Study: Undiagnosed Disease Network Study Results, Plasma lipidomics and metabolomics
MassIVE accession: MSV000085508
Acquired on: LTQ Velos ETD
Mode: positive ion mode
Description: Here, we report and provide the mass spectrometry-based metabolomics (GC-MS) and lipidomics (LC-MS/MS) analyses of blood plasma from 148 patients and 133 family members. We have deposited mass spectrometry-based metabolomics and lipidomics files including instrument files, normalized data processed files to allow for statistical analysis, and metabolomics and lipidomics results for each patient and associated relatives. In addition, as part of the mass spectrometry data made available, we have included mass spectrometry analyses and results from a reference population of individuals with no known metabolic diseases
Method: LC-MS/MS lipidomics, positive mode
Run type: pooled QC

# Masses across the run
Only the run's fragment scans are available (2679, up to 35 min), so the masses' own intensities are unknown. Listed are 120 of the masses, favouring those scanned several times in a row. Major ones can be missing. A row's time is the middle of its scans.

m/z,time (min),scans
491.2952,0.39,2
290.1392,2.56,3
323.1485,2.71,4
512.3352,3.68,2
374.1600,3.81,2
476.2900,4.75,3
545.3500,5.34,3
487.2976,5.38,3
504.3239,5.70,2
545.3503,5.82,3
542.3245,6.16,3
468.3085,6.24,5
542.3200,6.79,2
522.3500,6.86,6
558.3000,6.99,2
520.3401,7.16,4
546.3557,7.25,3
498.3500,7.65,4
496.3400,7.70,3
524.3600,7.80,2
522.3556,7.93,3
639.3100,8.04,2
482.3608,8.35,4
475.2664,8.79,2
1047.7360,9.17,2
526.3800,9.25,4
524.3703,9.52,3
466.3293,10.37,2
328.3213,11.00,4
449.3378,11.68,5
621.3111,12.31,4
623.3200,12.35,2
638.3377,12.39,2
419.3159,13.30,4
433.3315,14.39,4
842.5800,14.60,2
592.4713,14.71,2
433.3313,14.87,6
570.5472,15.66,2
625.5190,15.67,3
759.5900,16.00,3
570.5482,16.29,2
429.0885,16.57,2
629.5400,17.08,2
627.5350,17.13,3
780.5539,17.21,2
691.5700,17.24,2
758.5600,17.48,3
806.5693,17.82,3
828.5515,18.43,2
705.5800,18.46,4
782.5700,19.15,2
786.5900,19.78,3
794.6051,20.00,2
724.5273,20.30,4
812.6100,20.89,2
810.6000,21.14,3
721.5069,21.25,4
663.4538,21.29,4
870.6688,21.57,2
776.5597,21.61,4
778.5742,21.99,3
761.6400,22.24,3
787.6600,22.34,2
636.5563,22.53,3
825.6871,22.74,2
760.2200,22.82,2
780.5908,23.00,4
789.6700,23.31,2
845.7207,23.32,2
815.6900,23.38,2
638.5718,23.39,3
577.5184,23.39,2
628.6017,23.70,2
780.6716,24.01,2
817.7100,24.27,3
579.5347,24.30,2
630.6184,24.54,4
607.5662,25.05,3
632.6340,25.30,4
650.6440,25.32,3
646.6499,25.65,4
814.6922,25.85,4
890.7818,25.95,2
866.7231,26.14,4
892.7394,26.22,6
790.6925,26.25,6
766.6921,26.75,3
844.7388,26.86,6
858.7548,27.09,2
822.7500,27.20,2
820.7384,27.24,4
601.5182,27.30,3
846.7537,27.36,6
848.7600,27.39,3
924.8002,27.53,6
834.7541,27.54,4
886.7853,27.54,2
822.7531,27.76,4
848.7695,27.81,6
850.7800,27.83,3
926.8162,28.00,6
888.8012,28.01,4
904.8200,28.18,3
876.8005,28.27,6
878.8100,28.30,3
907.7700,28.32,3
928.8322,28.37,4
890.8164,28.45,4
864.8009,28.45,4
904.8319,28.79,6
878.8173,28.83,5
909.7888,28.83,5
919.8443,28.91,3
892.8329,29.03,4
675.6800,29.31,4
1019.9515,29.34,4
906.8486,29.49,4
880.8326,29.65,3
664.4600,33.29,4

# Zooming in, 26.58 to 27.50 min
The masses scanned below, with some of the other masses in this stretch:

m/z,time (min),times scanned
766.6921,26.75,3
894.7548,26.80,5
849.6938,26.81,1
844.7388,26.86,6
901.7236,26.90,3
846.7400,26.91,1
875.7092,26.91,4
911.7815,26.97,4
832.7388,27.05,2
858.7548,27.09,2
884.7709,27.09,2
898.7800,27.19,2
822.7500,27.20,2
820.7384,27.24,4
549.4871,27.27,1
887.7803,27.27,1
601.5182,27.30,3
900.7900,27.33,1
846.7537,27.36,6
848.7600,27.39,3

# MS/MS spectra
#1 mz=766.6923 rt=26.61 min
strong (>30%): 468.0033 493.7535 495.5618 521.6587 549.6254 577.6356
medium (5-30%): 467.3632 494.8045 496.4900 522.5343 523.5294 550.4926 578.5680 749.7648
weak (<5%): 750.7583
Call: Tentative composition C47H92NO6+. A better scan would help confirm this.

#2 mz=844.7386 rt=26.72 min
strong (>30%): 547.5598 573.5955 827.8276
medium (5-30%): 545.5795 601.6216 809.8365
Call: Tentative composition C53H98NO6+. A better scan would help confirm this. Some main peaks are unassigned, so the spectrum may be mixed.

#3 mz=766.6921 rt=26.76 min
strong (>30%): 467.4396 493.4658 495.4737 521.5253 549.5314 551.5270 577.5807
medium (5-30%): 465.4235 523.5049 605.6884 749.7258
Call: Composition C47H92NO6+; not identified further. A better scan would help confirm this.

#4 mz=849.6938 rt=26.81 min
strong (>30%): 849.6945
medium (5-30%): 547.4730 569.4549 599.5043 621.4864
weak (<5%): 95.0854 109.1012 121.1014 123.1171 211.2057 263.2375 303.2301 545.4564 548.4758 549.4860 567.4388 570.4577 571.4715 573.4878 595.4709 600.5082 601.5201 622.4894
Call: Tentative composition C53H94NaO6+.
Peak formulas, by exact mass: m/z 849.6945 C53H94NaO6+ precursor; m/z 621.4864 C39H66NaO4+; m/z 601.5201 C39H69O4+; m/z 547.4730 C35H63O4+; m/z 303.2301 C18H32NaO2+; m/z 263.2375 C18H31O+; m/z 211.2057 C14H27O+; m/z 123.1171 C9H15+; m/z 121.1014 C9H13+; m/z 109.1012 C8H13+; m/z 95.0854 C7H11+

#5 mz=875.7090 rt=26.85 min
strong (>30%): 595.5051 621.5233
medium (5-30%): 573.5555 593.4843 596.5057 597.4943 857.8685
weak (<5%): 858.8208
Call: Tentative composition C55H96NaO6+.
Peak formulas, by exact mass: m/z 595.5051 C38H68NaO3+

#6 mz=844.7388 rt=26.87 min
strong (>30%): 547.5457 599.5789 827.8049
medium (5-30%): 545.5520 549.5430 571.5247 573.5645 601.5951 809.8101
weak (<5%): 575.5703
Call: Composition C53H98NO6+; not identified further. A better scan would help confirm this.

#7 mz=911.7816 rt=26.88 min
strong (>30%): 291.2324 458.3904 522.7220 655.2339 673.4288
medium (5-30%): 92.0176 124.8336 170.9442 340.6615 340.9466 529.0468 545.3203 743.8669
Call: Tentative composition C57H103N2O6+. Another ion of the same compound would help confirm this.

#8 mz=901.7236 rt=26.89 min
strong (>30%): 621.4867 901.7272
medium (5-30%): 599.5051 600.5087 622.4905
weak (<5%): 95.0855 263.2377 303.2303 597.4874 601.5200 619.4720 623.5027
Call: Tentative composition C57H98NaO6+.
Peak formulas, by exact mass: m/z 901.7272 C57H98NaO6+ precursor; m/z 599.5051 C39H67O4+; m/z 303.2303 C18H32NaO2+; m/z 263.2377 C18H31O+; m/z 95.0855 C7H11+

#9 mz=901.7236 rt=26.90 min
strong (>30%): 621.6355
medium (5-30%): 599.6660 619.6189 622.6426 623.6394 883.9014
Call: Tentative composition C57H98NaO6+.
Peak formulas, by exact mass: m/z 621.6355 C45H81+; m/z 619.6189 C45H79+

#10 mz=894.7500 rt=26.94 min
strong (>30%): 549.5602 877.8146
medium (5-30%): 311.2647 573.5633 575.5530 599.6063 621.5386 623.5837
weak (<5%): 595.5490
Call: Tentative composition C57H100NO6+.
Peak formulas, by exact mass: m/z 575.5530 C42H71+; m/z 573.5633 C39H73O2+; m/z 549.5602 C37H73O2+

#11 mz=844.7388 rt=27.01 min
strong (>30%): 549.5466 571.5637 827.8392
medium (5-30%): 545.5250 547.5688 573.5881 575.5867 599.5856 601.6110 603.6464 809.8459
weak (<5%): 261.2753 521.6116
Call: Tentative composition C53H98NO6+.

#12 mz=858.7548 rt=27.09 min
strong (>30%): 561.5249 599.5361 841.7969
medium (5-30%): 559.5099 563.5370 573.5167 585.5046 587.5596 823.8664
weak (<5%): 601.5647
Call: Tentative composition C54H100NO6+. Some main peaks are unassigned, so the spectrum may be mixed.

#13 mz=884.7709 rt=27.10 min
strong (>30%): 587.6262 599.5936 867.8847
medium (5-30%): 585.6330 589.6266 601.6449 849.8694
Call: Tentative composition C56H102NO6+. Some main peaks are unassigned, so the spectrum may be mixed.

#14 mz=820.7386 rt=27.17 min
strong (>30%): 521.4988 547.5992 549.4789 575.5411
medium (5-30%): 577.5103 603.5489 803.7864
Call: Composition C51H98NO6+; not identified further.

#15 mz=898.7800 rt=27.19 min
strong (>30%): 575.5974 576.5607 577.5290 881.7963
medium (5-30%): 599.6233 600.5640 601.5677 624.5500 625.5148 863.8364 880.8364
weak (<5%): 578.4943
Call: Tentative composition C57H102NO6+. The selected precursor is its M+2 isotope peak.

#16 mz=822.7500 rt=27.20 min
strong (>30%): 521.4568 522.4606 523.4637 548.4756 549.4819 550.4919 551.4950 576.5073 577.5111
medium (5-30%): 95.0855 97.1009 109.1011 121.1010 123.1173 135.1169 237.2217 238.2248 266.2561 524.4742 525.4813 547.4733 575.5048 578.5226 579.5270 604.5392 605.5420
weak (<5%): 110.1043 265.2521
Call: Tentative composition C51H100NO6+. A better scan would help confirm this.

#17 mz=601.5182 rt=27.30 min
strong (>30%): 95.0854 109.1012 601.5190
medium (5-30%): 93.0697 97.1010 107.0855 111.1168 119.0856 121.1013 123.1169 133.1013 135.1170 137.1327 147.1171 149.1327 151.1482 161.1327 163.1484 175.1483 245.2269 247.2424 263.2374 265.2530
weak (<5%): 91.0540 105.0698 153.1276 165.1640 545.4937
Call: Tentative composition C39H69O4+.
Peak formulas, by exact mass: m/z 601.5190 C39H69O4+ precursor; m/z 545.4937 C36H65O3+; m/z 265.2530 C18H33O+; m/z 263.2374 C18H31O+; m/z 247.2424 C18H31+; m/z 245.2269 C18H29+; m/z 175.1483 C13H19+; m/z 165.1640 C12H21+; m/z 163.1484 C12H19+; m/z 161.1327 C12H17+; m/z 153.1276 C10H17O+; m/z 151.1482 C11H19+; m/z 149.1327 C11H17+; m/z 147.1171 C11H15+; m/z 137.1327 C10H17+; m/z 135.1170 C10H15+; m/z 133.1013 C10H13+; m/z 123.1169 C9H15+; m/z 121.1013 C9H13+; m/z 119.0856 C9H11+; m/z 111.1168 C8H15+; m/z 109.1012 C8H13+; m/z 107.0855 C8H11+; m/z 105.0698 C8H9+; m/z 97.1010 C7H13+; m/z 95.0854 C7H11+; m/z 93.0697 C7H9+; m/z 91.0540 C7H7+

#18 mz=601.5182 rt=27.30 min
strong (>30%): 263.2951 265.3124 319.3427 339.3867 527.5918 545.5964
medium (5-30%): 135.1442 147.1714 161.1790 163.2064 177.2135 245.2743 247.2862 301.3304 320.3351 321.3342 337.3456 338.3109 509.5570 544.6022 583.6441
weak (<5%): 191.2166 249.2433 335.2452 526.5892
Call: Tentative composition C39H69O4+. A better scan would help confirm this.

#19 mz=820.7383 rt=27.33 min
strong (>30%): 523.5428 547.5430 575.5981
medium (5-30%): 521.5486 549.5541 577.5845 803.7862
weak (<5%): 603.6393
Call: Tentative composition C51H98NO6+.
Peak formulas, by exact mass: m/z 547.5430 C37H71O2+; m/z 523.5428 C35H71O2+

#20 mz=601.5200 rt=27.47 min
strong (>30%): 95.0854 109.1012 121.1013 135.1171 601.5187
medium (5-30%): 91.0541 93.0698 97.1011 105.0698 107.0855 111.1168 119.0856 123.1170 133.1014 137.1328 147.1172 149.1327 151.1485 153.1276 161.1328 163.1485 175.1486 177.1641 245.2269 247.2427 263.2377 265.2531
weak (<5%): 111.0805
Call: C39H69O4+; most likely C39H70O5 as [M+H-H2O]+. No structure assigned.
Peak formulas, by exact mass: m/z 601.5187 C39H69O4+ precursor; m/z 265.2531 C18H33O+; m/z 263.2377 C18H31O+; m/z 247.2427 C18H31+; m/z 245.2269 C18H29+; m/z 177.1641 C13H21+; m/z 175.1486 C13H19+; m/z 163.1485 C12H19+; m/z 161.1328 C12H17+; m/z 153.1276 C10H17O+; m/z 151.1485 C11H19+; m/z 149.1327 C11H17+; m/z 147.1172 C11H15+; m/z 137.1328 C10H17+; m/z 135.1171 C10H15+; m/z 133.1014 C10H13+; m/z 123.1170 C9H15+; m/z 121.1013 C9H13+; m/z 119.0856 C9H11+; m/z 111.1168 C8H15+; m/z 111.0805 C7H11O+; m/z 109.1012 C8H13+; m/z 107.0855 C8H11+; m/z 105.0698 C8H9+; m/z 97.1011 C7H13+; m/z 95.0854 C7H11+; m/z 93.0698 C7H9+; m/z 91.0541 C7H7+

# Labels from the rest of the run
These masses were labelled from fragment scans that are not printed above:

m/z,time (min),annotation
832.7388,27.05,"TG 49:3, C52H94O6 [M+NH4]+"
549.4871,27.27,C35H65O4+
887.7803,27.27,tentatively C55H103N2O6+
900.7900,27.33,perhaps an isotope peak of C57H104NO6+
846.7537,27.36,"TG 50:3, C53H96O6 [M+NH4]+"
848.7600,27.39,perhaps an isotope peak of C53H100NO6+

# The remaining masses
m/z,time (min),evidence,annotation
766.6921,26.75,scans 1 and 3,tentatively C47H92NO6+
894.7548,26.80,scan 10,tentatively C57H100NO6+
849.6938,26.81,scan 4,tentatively C53H94NaO6+
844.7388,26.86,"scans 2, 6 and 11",tentatively C53H98NO6+ (the spectrum may be mixed)
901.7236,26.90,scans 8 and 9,tentatively C57H98NaO6+
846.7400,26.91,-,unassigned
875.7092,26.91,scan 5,tentatively C55H96NaO6+
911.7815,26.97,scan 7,tentatively C57H103N2O6+
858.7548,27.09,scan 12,tentatively C54H100NO6+ (the spectrum may be mixed)
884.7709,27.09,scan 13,tentatively C56H102NO6+ (the spectrum may be mixed)
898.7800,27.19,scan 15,perhaps an isotope peak of C57H102NO6+
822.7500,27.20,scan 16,tentatively C51H100NO6+
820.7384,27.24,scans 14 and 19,probably C51H98NO6+
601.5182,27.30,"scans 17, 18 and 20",probably C39H70O5 [M+H-H2O]+